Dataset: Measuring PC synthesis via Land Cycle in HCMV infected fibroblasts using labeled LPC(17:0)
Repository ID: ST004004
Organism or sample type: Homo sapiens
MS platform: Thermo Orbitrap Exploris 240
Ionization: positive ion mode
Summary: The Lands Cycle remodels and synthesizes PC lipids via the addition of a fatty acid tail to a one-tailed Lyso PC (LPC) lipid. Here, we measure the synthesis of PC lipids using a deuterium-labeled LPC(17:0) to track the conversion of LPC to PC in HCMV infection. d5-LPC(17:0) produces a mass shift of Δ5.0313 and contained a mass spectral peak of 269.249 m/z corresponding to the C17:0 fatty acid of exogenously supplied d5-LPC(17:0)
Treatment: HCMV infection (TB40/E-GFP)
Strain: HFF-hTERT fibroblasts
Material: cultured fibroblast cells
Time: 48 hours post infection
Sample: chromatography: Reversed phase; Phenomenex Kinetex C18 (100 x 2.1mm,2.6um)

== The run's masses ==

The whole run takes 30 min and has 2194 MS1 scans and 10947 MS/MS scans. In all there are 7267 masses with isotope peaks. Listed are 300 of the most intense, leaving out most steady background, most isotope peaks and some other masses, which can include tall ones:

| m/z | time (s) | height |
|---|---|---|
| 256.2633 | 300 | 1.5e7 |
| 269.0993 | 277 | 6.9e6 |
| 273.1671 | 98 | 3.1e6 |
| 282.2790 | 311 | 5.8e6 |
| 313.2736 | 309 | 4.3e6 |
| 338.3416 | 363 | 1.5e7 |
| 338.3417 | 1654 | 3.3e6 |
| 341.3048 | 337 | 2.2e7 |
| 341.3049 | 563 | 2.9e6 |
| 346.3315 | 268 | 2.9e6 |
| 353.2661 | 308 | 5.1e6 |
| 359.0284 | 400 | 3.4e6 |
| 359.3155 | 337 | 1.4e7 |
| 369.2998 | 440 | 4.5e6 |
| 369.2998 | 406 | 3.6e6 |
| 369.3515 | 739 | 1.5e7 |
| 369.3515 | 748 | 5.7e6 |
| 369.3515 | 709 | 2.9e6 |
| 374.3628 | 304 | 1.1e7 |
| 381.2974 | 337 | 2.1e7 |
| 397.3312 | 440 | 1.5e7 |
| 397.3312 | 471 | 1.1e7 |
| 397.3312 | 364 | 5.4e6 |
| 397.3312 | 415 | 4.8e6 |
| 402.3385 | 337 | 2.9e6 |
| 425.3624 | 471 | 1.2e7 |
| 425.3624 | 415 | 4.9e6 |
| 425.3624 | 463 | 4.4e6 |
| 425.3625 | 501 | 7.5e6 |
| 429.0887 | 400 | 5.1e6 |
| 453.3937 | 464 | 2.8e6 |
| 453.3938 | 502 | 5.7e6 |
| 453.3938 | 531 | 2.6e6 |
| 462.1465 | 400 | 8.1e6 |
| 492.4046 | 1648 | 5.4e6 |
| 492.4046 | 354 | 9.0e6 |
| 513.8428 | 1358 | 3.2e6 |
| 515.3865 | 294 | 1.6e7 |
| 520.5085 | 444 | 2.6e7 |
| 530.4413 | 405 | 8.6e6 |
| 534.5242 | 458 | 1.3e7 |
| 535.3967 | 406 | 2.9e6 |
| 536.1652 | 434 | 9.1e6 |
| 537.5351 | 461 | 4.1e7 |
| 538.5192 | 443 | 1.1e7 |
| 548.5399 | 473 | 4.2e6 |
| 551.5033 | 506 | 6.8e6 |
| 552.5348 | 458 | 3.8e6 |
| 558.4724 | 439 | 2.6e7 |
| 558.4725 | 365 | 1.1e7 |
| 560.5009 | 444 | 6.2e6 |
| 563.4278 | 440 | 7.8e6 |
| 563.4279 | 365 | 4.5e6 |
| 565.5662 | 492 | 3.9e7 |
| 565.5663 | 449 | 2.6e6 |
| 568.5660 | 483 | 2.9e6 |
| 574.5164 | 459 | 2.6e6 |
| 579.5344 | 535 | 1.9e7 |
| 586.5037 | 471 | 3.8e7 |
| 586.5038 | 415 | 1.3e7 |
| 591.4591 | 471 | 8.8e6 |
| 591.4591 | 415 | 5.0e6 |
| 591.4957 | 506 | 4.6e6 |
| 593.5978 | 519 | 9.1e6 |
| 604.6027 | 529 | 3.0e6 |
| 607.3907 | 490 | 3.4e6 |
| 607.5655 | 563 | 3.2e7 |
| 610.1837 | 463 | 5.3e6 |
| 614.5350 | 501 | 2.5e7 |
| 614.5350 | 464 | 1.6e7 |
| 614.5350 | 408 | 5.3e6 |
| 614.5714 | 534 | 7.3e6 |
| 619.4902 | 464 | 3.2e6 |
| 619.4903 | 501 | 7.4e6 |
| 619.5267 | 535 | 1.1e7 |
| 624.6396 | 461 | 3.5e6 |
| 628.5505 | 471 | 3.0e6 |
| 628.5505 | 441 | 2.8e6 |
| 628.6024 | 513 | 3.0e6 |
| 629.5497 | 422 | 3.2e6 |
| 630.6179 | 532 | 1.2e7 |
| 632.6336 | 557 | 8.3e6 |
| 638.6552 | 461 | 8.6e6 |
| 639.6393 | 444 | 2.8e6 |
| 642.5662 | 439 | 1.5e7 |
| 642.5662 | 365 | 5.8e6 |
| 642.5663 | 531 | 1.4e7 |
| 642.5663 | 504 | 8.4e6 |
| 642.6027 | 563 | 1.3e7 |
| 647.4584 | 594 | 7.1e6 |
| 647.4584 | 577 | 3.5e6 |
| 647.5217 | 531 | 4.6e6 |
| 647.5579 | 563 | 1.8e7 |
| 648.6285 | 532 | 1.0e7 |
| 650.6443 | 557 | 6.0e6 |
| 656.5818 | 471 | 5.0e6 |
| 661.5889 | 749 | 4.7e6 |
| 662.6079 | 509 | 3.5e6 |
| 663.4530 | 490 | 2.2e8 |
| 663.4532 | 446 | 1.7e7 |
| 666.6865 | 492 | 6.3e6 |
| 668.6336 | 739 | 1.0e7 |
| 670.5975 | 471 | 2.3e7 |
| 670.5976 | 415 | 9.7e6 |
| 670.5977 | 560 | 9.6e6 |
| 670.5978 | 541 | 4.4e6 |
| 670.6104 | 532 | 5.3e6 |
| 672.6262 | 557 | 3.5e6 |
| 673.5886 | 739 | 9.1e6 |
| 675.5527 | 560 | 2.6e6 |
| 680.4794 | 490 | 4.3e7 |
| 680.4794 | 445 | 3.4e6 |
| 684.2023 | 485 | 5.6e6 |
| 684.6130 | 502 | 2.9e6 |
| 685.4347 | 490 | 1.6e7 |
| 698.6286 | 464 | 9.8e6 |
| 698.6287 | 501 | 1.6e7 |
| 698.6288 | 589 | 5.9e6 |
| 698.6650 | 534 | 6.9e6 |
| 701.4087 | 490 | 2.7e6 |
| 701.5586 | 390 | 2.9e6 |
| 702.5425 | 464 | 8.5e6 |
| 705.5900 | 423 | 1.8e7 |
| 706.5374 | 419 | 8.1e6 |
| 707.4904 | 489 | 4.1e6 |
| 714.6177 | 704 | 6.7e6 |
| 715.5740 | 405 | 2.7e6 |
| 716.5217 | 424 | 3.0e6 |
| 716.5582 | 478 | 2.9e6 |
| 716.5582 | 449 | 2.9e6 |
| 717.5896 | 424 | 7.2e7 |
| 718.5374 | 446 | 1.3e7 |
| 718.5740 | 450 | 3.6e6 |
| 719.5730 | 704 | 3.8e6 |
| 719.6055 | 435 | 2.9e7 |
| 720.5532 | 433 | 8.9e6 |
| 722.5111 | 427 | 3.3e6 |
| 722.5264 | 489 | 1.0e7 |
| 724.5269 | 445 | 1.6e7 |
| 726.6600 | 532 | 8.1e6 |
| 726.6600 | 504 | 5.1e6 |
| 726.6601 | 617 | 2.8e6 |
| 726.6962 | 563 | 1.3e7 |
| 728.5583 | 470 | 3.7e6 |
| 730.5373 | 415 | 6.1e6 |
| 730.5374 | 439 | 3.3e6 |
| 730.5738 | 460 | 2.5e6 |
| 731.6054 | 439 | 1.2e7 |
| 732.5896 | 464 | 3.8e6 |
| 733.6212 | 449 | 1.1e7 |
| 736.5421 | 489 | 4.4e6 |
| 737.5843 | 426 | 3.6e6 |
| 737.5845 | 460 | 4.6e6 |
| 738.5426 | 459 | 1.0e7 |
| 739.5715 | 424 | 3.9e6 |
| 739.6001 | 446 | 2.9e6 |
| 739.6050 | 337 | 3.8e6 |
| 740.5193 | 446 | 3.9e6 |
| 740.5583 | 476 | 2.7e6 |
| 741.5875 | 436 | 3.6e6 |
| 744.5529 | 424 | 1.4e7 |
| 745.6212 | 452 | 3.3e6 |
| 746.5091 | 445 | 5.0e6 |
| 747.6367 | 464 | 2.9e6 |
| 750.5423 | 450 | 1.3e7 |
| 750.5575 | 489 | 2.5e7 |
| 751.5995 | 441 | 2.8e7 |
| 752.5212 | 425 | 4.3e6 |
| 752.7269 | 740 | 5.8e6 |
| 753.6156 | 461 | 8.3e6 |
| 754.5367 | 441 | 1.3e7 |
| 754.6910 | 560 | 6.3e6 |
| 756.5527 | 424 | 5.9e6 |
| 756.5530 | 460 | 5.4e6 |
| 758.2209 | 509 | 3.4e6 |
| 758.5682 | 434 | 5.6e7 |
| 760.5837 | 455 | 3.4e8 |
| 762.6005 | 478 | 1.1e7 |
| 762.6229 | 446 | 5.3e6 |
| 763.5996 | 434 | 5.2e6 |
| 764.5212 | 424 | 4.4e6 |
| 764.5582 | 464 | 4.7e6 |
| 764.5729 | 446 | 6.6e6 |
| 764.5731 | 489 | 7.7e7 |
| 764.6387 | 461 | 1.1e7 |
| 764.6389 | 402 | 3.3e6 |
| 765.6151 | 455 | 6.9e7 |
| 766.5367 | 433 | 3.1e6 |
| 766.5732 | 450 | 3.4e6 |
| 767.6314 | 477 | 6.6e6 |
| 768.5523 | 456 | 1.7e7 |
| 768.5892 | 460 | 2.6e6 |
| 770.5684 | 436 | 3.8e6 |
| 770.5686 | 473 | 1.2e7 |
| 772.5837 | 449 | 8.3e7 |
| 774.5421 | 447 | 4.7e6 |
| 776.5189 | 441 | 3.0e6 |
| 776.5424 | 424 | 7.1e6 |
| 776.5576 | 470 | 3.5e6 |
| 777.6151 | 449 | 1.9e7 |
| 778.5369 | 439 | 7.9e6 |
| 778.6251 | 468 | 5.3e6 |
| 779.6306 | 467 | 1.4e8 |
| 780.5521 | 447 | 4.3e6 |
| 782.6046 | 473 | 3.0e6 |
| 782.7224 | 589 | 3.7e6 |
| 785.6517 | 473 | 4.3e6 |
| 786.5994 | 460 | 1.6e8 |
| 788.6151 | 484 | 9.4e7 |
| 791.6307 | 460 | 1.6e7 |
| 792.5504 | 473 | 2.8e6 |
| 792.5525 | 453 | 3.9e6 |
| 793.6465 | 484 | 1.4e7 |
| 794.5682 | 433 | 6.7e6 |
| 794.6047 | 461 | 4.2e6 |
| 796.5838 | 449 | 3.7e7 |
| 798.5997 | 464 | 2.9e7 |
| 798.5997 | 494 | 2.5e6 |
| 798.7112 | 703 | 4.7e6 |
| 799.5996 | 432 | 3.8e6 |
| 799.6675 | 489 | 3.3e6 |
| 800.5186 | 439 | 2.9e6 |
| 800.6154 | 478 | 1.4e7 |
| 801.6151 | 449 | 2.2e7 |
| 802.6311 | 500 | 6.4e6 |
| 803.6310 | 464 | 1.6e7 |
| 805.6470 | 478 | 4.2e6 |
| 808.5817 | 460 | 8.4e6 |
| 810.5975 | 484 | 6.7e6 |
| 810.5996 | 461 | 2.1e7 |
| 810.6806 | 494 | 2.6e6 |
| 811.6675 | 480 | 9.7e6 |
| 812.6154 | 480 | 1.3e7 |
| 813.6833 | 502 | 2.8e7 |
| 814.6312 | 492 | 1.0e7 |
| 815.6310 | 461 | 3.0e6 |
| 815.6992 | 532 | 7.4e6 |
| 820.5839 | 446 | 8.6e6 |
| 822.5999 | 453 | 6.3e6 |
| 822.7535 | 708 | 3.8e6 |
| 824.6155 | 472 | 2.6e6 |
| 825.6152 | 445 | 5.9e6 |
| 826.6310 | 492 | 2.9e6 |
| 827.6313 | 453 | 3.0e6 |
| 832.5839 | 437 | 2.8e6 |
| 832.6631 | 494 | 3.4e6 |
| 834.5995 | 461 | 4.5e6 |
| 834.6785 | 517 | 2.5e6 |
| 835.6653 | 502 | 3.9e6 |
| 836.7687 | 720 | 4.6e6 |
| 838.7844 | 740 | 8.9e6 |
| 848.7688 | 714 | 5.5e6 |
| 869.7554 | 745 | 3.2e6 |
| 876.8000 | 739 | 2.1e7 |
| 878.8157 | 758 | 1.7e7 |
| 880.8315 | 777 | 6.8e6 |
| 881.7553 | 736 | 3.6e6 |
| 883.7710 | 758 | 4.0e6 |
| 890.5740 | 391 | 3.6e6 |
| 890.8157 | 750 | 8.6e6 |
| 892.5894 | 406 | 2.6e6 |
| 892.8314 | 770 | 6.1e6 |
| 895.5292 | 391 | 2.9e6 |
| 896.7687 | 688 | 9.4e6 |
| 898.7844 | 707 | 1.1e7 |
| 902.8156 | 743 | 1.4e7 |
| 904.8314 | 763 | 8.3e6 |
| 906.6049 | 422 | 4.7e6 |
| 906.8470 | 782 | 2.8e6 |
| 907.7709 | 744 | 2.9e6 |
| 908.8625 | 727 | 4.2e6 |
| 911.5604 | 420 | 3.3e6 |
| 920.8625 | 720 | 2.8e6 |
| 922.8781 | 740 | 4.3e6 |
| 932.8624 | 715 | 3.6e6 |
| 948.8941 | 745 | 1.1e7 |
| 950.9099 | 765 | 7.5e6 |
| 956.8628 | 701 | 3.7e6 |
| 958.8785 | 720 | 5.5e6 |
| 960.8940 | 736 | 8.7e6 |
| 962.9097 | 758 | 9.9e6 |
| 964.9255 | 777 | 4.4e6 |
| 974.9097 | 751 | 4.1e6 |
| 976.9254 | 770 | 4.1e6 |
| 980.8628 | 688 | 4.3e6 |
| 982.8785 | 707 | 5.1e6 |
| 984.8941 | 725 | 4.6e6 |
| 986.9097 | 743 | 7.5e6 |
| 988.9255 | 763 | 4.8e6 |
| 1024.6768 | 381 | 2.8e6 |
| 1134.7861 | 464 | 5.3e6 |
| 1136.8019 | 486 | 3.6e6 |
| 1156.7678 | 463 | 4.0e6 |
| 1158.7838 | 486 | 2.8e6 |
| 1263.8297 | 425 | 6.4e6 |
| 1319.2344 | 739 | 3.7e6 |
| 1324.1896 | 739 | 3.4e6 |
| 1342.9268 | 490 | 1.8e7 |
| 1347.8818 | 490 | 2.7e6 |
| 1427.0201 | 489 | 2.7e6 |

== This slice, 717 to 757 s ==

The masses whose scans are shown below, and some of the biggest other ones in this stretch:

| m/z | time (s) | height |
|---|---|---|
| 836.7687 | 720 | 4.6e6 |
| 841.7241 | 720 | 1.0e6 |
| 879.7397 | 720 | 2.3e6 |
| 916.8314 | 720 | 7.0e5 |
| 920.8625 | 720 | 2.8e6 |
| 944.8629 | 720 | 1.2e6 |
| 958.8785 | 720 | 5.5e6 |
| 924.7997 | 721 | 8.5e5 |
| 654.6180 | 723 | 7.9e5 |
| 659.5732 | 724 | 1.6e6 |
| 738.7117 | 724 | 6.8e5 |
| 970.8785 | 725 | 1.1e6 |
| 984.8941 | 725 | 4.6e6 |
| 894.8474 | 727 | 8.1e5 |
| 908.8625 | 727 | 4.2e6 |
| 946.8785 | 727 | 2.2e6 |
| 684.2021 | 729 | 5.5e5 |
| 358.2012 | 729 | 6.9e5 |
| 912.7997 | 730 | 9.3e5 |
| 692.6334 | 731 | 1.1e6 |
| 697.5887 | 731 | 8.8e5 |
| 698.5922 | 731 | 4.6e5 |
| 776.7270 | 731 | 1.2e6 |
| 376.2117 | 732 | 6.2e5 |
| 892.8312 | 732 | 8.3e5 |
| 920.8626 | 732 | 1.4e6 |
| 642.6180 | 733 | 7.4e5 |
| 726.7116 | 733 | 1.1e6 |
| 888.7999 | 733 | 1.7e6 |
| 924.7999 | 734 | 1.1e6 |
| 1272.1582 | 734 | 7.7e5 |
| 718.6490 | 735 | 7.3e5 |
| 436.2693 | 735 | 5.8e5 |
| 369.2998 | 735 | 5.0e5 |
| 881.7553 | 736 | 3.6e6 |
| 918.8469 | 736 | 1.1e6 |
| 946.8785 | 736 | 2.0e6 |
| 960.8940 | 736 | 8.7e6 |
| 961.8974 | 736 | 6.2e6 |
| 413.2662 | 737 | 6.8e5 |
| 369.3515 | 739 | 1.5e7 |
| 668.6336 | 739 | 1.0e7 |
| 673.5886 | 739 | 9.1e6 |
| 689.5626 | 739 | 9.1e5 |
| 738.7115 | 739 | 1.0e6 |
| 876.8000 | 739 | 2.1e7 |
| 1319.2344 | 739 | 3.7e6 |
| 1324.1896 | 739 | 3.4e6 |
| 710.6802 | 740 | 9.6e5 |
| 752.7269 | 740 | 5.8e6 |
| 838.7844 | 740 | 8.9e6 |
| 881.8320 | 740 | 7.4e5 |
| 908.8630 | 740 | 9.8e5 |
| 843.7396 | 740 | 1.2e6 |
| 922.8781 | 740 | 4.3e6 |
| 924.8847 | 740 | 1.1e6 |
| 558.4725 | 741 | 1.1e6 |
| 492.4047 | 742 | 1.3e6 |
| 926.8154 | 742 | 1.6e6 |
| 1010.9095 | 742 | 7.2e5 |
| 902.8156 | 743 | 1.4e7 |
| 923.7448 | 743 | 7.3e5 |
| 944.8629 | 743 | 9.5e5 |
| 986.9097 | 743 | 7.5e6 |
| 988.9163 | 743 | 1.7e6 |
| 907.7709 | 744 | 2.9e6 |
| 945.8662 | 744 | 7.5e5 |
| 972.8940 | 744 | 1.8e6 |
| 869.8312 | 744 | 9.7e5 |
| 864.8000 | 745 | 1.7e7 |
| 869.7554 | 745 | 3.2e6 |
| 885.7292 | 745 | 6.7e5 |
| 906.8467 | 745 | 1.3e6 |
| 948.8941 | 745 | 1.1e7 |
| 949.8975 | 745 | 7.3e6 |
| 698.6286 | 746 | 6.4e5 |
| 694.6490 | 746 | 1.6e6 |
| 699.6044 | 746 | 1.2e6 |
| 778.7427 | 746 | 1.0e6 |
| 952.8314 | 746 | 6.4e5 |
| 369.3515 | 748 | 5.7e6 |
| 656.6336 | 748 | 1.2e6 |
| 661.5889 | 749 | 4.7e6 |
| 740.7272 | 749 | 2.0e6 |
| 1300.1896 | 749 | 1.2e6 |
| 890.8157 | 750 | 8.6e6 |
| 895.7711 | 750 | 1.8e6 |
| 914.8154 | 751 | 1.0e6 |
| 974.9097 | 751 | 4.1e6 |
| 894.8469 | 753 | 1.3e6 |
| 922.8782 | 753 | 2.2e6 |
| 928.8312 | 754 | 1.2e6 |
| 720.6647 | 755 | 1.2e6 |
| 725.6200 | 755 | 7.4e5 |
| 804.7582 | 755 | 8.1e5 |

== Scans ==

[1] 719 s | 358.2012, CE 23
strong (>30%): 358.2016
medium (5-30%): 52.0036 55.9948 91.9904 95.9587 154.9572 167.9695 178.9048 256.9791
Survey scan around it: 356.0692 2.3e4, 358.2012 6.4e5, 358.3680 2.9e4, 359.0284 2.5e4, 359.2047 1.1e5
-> Ion formula probably C21H28NO4+. A better scan would help confirm this.

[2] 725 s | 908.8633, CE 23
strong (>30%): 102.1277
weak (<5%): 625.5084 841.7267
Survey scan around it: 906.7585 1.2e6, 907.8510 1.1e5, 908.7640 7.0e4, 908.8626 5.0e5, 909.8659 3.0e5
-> Composition C57H114NO6+; not identified further. Class: Glycerolipids. A better scan would help confirm this.

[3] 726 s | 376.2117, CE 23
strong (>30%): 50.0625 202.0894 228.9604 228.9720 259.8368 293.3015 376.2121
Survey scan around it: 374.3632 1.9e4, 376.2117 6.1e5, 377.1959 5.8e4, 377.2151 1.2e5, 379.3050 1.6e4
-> Ion formula probably C21H30NO5+. A better scan would help confirm this. Much of the strong signal is not assigned to this ion.

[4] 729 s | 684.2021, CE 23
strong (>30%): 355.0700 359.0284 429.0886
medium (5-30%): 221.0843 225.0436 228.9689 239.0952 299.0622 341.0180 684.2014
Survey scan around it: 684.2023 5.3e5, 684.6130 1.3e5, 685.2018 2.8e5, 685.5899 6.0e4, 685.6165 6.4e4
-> Likely siloxane background ion.

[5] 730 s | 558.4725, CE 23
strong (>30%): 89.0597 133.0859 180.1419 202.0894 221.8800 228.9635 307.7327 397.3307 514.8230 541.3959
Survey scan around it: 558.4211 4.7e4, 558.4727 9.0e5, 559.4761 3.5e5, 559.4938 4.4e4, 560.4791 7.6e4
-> C32H64NO6+; most likely C32H60O6 as [M+NH4]+. No structure assigned. Much of the strong signal is not assigned to this ion.

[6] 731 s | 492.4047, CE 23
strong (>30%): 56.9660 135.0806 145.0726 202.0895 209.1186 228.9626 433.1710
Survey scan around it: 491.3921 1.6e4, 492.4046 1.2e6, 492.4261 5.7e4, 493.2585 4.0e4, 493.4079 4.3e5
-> Ion formula probably C30H54NO4+. A better scan would help confirm this.

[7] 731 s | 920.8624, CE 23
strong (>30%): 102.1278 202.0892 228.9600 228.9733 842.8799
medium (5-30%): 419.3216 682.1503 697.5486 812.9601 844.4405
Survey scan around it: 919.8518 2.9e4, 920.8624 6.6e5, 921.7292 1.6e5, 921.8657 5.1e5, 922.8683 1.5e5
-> Ion formula probably C58H114NO6+.

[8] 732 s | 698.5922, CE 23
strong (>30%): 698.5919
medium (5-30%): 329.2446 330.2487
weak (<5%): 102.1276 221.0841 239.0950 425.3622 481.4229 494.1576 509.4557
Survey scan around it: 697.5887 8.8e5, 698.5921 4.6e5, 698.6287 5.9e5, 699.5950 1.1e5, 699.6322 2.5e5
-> Ion formula probably C47H78NaO2+. What was isolated is the M+1 isotope of that ion. The spectrum may be mixed.

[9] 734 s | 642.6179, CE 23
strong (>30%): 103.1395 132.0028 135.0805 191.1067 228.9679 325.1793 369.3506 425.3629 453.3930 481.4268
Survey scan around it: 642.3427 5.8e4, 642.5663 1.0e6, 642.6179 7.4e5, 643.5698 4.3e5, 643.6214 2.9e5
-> Ion formula probably C43H80NO2+. Much of the strong signal is not assigned to this ion. The spectrum may be mixed.

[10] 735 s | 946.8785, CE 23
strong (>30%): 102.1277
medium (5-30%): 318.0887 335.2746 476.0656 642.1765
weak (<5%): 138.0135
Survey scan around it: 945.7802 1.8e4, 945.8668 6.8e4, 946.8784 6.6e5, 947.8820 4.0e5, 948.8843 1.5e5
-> Ion formula probably C60H116NO6+.

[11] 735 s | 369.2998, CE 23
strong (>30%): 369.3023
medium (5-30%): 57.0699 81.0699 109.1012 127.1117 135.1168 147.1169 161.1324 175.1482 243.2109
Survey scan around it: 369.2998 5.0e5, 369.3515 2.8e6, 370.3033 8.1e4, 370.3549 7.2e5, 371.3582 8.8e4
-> Ion formula probably C22H41O4+. The spectrum may be mixed.
Assigned peaks:
m/z 57.0699 C4H9+
m/z 81.0699 C6H9+
m/z 109.1012 C8H13+
m/z 127.1117 C8H15O+
m/z 135.1168 C10H15+
m/z 147.1169 C11H15+
m/z 161.1324 C12H17+
m/z 175.1482 C13H19+
m/z 369.3023 precursor

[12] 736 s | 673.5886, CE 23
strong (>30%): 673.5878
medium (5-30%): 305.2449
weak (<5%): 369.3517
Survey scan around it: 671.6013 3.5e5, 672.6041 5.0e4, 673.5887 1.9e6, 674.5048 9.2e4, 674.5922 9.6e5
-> A weak lead: CE 18:1, C45H78O2, [M+Na]+.
Assigned peaks:
m/z 305.2449 C18H34NaO2+
m/z 369.3517 C27H45+
m/z 673.5878 precursor

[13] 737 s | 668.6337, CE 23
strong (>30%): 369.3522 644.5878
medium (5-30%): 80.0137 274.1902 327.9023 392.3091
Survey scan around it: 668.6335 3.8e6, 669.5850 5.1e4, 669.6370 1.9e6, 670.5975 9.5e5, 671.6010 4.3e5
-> Appears at about the same time as scan 12, and together they fit one molecule, C45H78O2, as [M+Na]+ there and [M+NH4]+ here. Lipid: CE 18:1 (C45H78O2, [M+NH4]+). The chain is known only by its carbons and double bonds.
Assigned peaks:
m/z 80.0137 C4H2NO+
m/z 369.3522 C27H45+

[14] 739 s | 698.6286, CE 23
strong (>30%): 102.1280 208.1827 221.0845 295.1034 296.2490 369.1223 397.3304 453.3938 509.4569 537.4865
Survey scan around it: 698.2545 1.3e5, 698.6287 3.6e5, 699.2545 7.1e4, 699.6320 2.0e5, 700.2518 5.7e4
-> Ion formula probably C42H84NO6+.
Assigned peaks:
m/z 296.2490 C22H32+•
m/z 397.3304 C24H45O4+
m/z 453.3938 C28H53O4+
m/z 509.4569 C32H61O4+
m/z 537.4865 C34H65O4+

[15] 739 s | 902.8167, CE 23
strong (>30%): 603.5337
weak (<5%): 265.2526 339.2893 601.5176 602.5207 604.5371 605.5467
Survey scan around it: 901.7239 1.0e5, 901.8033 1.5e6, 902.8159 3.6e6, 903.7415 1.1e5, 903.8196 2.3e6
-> [M+NH4]+ of TG 54:3, C57H104O6 (rule-based lipid annotation).
Assigned peaks:
m/z 603.5337 C39H71O4+

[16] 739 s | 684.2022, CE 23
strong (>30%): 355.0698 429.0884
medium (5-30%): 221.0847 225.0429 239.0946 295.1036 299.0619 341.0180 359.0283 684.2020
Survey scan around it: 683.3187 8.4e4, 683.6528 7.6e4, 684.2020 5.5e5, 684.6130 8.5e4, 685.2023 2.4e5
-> Likely siloxane background ion.

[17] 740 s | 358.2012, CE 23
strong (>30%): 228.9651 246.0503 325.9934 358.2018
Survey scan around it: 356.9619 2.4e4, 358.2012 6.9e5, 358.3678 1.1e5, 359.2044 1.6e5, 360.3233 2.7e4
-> Ion formula probably C21H28NO4+.

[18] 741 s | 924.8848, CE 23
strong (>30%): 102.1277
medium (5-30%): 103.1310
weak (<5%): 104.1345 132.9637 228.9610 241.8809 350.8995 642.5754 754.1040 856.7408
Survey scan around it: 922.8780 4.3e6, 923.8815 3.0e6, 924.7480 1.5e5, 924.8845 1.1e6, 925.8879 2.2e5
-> Ion formula probably C58H116NO6+. What was isolated is the M+2 isotope of that ion.

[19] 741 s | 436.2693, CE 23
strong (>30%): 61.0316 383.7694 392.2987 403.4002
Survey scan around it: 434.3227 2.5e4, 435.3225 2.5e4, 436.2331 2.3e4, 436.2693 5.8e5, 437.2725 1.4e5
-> Ion formula probably C24H38NO6+. Much of the strong signal is not assigned to this ion.

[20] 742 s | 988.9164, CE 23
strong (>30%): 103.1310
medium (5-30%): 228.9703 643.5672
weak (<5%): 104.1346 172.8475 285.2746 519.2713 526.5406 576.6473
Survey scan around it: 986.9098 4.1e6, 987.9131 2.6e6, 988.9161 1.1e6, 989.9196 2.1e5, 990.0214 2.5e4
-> Ion formula probably C63H120NO6+. What was isolated is the M+2 isotope of that ion.

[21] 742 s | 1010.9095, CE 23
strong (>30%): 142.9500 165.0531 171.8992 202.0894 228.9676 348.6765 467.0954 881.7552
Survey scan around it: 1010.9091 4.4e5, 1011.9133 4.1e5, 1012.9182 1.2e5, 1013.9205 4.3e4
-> Ion formula probably C65H120NO6+. Much of the strong signal is not assigned to this ion.

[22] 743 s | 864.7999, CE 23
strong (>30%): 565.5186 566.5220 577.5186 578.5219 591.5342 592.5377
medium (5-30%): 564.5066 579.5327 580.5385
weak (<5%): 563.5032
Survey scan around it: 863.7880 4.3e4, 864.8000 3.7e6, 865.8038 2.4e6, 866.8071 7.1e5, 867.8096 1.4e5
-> Level 3: TG 51:1 | C54H102O6 | [M+NH4]+. Sum composition; the individual chains are not resolved.
Assigned peaks:
m/z 563.5032 C36H67O4+
m/z 565.5186 C36H69O4+
m/z 577.5186 C37H69O4+
m/z 591.5342 C38H71O4+

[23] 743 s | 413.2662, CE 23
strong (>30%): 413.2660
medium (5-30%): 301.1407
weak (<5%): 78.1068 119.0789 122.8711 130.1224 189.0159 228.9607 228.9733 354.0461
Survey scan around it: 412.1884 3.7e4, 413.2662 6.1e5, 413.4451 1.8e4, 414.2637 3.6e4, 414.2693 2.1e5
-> Tentatively Dioctyl Phthalate, CCCCCCCCOC(=O)c1ccccc1C(=O)OCCCCCCCC or a related isomer (C24H38O4, [M+Na]+). Class: Benzene and substituted derivatives.
Assigned peaks:
m/z 189.0159 C8H6NaO4+
m/z 301.1407 C16H22NaO4+
m/z 413.2660 precursor

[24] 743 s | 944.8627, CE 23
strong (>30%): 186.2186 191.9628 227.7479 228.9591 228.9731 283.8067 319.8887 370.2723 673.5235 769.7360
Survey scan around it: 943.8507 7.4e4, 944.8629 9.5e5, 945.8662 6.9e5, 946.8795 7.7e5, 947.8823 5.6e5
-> Ion formula probably C60H114NO6+. Much of the strong signal is not assigned to this ion.

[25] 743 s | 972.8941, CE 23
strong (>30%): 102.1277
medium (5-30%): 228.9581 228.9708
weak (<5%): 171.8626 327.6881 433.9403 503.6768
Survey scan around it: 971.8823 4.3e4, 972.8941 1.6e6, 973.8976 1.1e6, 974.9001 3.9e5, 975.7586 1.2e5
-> Composition C62H118NO6+; not identified further. A better scan would help confirm this.

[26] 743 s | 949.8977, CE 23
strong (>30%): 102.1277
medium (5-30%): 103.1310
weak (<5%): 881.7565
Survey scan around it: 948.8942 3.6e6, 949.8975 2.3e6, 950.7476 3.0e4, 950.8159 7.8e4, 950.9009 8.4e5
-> Ion formula probably C60H118NO6+. What was isolated is the M+1 isotope of that ion.

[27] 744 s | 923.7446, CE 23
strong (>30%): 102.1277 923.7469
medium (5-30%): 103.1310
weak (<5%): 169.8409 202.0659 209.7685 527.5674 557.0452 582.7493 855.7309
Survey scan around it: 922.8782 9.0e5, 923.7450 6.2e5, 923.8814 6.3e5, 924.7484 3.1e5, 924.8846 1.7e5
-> Comes out with scan 15, and together they fit one molecule, C57H104O6, as [M+NH4]+ there and [M+K]+ here. So this ion is probably C57H104KO6+.

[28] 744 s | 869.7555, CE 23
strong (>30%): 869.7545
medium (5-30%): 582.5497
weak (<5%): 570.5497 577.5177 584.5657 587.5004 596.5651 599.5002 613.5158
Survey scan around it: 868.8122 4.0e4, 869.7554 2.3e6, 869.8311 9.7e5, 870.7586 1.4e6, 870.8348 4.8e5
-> Appears at about the same time as scan 22, and together they fit one molecule, C54H102O6, as [M+NH4]+ there and [M+Na]+ here. So this ion is probably C54H102NaO6+.

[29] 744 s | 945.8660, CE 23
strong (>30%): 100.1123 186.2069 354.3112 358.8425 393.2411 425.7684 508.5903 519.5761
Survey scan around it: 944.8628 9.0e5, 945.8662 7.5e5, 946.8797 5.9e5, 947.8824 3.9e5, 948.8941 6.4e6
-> Ion formula probably C60H114NO6+. What was isolated is the M+1 isotope of that ion.

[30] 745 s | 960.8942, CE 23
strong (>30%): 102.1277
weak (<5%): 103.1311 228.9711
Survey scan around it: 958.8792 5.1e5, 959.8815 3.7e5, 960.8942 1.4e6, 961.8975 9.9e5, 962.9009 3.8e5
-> Ion formula probably C61H118NO6+.

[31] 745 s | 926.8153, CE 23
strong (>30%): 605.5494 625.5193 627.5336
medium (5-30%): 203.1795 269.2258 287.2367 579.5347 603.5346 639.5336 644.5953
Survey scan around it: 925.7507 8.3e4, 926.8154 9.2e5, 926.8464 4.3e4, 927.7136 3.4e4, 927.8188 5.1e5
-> triacylglycerol; TG 56:5; C59H104O6; [M+NH4]+.
Assigned peaks:
m/z 203.1795 C15H23+
m/z 269.2258 C20H29+
m/z 287.2367 C20H31O+
m/z 579.5347 C37H71O4+
m/z 603.5346 C39H71O4+
m/z 605.5494 C39H73O4+
m/z 625.5193 C41H69O4+
m/z 627.5336 C41H71O4+
m/z 639.5336 C42H71O4+

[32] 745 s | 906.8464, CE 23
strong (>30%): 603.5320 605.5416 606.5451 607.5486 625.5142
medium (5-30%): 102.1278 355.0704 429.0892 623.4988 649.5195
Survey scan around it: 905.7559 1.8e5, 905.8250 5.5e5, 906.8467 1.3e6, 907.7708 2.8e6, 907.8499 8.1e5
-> Ion formula probably C57H112NO6+. A better scan would help confirm this.

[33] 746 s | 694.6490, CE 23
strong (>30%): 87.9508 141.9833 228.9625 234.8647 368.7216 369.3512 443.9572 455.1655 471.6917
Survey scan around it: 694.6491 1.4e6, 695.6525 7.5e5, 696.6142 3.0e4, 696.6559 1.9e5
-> Fragments are those of a cholesteryl ester. Mass fits CE 20:2, C47H80O2, as [M+NH4]+.
Assigned peaks:
m/z 369.3512 C27H45+

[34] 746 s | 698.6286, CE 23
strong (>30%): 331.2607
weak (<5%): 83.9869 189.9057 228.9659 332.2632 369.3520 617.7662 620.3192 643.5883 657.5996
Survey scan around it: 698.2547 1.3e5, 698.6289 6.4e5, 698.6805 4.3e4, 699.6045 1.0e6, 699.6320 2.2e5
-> Composition C42H84NO6+; not identified further. A better scan would help confirm this.

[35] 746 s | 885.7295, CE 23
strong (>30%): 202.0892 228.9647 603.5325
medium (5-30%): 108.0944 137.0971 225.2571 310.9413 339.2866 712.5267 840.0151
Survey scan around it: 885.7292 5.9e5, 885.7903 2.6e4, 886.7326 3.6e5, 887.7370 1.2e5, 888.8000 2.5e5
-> Elutes with scan 22, and together they fit one molecule, C54H102O6, as [M+NH4]+ there and [M+K]+ here. So this ion is probably C54H102KO6+.

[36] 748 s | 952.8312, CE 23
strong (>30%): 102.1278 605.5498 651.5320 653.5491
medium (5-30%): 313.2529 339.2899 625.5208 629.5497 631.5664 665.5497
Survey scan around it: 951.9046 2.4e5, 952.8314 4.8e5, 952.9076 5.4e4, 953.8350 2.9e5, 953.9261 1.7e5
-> Composition C61H110NO6+; not identified further.
Assigned peaks:
m/z 313.2529 C22H33O+
m/z 339.2899 C21H39O3+
m/z 605.5498 C39H73O4+
m/z 625.5208 C41H69O4+
m/z 629.5497 C41H73O4+
m/z 631.5664 C41H75O4+
m/z 653.5491 C43H73O4+
m/z 665.5497 C44H73O4+

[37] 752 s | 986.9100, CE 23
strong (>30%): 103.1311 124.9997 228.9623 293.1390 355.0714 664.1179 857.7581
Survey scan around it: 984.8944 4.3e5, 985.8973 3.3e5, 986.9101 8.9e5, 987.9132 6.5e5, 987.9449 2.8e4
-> Ion formula probably C63H120NO6+. Much of the strong signal is not assigned to this ion.

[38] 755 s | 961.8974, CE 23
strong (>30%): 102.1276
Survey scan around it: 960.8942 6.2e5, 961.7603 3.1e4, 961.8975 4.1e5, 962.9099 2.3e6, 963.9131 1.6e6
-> Ion formula probably C61H118NO6+. Class: Glycerolipids. What was isolated is the M+1 isotope of that ion.

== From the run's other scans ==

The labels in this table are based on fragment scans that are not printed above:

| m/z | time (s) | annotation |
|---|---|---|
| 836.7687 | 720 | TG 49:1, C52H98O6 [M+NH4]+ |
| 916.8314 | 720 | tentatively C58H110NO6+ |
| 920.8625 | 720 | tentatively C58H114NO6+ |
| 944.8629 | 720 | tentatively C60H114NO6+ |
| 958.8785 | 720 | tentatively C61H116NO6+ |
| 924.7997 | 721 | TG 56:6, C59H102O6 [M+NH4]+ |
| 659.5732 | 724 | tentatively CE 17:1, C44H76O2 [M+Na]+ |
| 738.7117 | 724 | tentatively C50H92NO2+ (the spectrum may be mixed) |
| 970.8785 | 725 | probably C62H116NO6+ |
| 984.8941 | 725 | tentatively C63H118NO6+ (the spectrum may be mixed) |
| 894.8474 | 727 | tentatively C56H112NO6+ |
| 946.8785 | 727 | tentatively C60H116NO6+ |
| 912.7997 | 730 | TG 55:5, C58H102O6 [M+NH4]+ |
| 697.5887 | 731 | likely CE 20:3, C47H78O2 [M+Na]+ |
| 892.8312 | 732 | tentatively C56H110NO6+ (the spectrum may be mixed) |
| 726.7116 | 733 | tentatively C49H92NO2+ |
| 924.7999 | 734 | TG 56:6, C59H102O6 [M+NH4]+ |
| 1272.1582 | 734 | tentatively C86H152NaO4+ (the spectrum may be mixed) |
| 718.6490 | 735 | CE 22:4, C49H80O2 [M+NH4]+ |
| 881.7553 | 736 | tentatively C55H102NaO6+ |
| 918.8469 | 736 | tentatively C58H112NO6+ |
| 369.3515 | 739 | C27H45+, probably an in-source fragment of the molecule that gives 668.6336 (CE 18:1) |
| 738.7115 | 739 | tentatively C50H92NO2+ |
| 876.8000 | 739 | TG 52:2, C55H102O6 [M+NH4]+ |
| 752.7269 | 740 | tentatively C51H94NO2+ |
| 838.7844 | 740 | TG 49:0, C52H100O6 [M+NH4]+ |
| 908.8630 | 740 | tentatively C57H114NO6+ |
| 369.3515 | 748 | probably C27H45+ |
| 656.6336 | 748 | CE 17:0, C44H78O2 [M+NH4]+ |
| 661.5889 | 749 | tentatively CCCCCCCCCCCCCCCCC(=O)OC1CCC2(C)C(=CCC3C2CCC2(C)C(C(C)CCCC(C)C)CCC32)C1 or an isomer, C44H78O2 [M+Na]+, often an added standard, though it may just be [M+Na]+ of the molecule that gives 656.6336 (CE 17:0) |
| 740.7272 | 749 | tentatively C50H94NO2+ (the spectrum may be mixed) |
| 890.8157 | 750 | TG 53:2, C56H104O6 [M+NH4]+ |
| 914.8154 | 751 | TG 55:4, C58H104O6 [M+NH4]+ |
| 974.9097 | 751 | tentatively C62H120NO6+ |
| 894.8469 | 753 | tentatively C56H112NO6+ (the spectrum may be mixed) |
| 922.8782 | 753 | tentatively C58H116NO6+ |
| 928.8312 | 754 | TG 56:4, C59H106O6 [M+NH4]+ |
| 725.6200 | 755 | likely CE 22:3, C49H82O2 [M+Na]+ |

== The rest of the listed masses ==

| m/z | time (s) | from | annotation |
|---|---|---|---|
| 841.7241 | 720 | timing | probably [M+Na]+ of the molecule that gives 836.7687 (TG 49:1) |
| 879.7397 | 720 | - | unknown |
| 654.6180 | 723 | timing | probably [M+NH4]+ of the molecule that gives 659.5732 (tentatively CE 17:1) |
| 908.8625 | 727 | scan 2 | probably C57H114NO6+ |
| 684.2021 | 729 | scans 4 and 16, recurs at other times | probably a siloxane background ion (perhaps background, or a peak's tail) |
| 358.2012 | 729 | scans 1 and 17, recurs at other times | tentatively C21H28NO4+ (perhaps background, or a peak's tail) |
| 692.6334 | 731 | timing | probably [M+NH4]+ of the molecule that gives 697.5887 (likely CE 20:3) |
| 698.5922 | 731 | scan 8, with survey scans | probably an isotope peak of 697.5887 |
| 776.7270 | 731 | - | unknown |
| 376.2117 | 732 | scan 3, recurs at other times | tentatively C21H30NO5+ (the spectrum may be mixed) (perhaps background, or a peak's tail) |
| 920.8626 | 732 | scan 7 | tentatively C58H114NO6+ |
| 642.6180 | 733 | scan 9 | tentatively C43H80NO2+ (the spectrum may be mixed) |
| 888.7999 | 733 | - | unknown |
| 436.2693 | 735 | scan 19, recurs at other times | tentatively C24H38NO6+ (the spectrum may be mixed) (perhaps background, or a peak's tail) |
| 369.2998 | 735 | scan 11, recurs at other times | tentatively C22H41O4+ (the spectrum may be mixed) (perhaps background, or a peak's tail) |
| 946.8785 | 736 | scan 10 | tentatively C60H116NO6+ |
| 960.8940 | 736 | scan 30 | tentatively C61H118NO6+ |
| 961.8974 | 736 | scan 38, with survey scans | probably an isotope peak of 960.8940 |
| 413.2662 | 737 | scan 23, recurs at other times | tentatively Dioctyl Phthalate or an isomer, C24H38O4 [M+Na]+, usually a lab contaminant (perhaps background, or a peak's tail) |
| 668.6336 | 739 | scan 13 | CE 18:1, C45H78O2 [M+NH4]+ |
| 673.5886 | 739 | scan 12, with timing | probably [M+Na]+ of the molecule that gives 668.6336 (CE 18:1) |
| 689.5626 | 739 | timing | probably [M+K]+ of the molecule that gives 668.6336 (CE 18:1) |
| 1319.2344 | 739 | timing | probably [2M+NH4]+ of the molecule that gives 668.6336 (CE 18:1) |
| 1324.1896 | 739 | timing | probably [2M+Na]+ of the molecule that gives 668.6336 (CE 18:1) |
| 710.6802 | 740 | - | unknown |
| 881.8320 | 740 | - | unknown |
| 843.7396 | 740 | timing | probably [M+Na]+ of the molecule that gives 838.7844 (TG 49:0) |
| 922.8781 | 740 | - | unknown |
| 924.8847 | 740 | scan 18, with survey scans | probably an isotope peak of 922.8781 |
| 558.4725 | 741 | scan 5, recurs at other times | probably C32H60O6 [M+NH4]+ (the spectrum may be mixed) (perhaps background, or a peak's tail) |
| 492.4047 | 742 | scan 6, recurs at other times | tentatively C30H54NO4+ (perhaps background, or a peak's tail) |
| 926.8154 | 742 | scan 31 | TG 56:5, C59H104O6 [M+NH4]+ |
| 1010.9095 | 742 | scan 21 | tentatively C65H120NO6+ (the spectrum may be mixed) |
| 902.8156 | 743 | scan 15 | TG 54:3, C57H104O6 [M+NH4]+ |
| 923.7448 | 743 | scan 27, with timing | probably [M+K]+ of the molecule that gives 902.8156 (TG 54:3) |
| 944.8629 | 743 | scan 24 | tentatively C60H114NO6+ (the spectrum may be mixed) |
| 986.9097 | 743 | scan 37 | tentatively C63H120NO6+ (the spectrum may be mixed) |
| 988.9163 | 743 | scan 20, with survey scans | probably an isotope peak of 986.9097 |
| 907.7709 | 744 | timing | probably [M+Na]+ of the molecule that gives 902.8156 (TG 54:3) |
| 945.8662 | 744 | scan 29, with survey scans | probably an isotope peak of 944.8629 |
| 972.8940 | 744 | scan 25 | probably C62H118NO6+ |
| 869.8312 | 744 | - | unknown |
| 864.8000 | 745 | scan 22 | TG 51:1, C54H102O6 [M+NH4]+ |
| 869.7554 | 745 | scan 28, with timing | probably [M+Na]+ of the molecule that gives 864.8000 (TG 51:1) |
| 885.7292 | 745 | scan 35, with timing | probably [M+K]+ of the molecule that gives 864.8000 (TG 51:1) |
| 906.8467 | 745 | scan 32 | tentatively C57H112NO6+ |
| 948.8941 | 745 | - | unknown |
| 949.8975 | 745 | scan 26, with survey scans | probably an isotope peak of 948.8941 |
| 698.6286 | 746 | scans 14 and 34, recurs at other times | tentatively C42H84NO6+ (perhaps background, or a peak's tail) |
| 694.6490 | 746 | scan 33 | CE 20:2, C47H80O2 [M+NH4]+ |
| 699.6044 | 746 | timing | probably [M+Na]+ of the molecule that gives 694.6490 (CE 20:2) |
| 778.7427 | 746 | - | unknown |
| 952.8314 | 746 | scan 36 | C61H110NO6+ |
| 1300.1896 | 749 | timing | probably [2M+Na]+ of the molecule that gives 656.6336 (CE 17:0) |
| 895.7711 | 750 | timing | probably [M+Na]+ of the molecule that gives 890.8157 (TG 53:2) |
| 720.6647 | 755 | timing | probably [M+NH4]+ of the molecule that gives 725.6200 (likely CE 22:3) |
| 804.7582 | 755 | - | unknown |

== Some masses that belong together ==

- At 720 s, 2 masses probably come from one molecule, TG 49:1 (C52H98O6): 836.7687 [M+NH4]+ and 841.7241 [M+Na]+.
- At 724 s, 2 masses probably come from one molecule, tentatively CE 17:1 (C44H76O2): 659.5732 [M+Na]+ and 654.6180 [M+NH4]+.
- At 731 s, 2 masses probably come from one molecule, likely CE 20:3 (C47H78O2): 697.5887 [M+Na]+ and 692.6334 [M+NH4]+.
- At 739 s, 6 masses probably come from one molecule, CE 18:1 (C45H78O2): 668.6336 [M+NH4]+, 673.5886 [M+Na]+, 689.5626 [M+K]+, 1324.1896 [2M+Na]+, 1319.2344 [2M+NH4]+ and 369.3515 fragment.
- At 740 s, 2 masses probably come from one molecule, TG 49:0 (C52H100O6): 838.7844 [M+NH4]+ and 843.7396 [M+Na]+.
- At 743 s, 3 masses probably come from one molecule, TG 54:3 (C57H104O6): 902.8156 [M+NH4]+, 907.7709 [M+Na]+ and 923.7448 [M+K]+.
- At 745 s, 3 masses probably come from one molecule, TG 51:1 (C54H102O6): 864.8000 [M+NH4]+, 869.7554 [M+Na]+ and 885.7292 [M+K]+.
- At 746 s, 2 masses probably come from one molecule, CE 20:2 (C47H80O2): 694.6490 [M+NH4]+ and 699.6044 [M+Na]+.
- At 748 s, 2 masses probably come from one molecule, CE 17:0 (C44H78O2): 656.6336 [M+NH4]+ and 1300.1896 [2M+Na]+.
- At 750 s, 2 masses probably come from one molecule, TG 53:2 (C56H104O6): 890.8157 [M+NH4]+ and 895.7711 [M+Na]+.
- At 755 s, 2 masses probably come from one molecule, likely CE 22:3 (C49H82O2): 725.6200 [M+Na]+ and 720.6647 [M+NH4]+.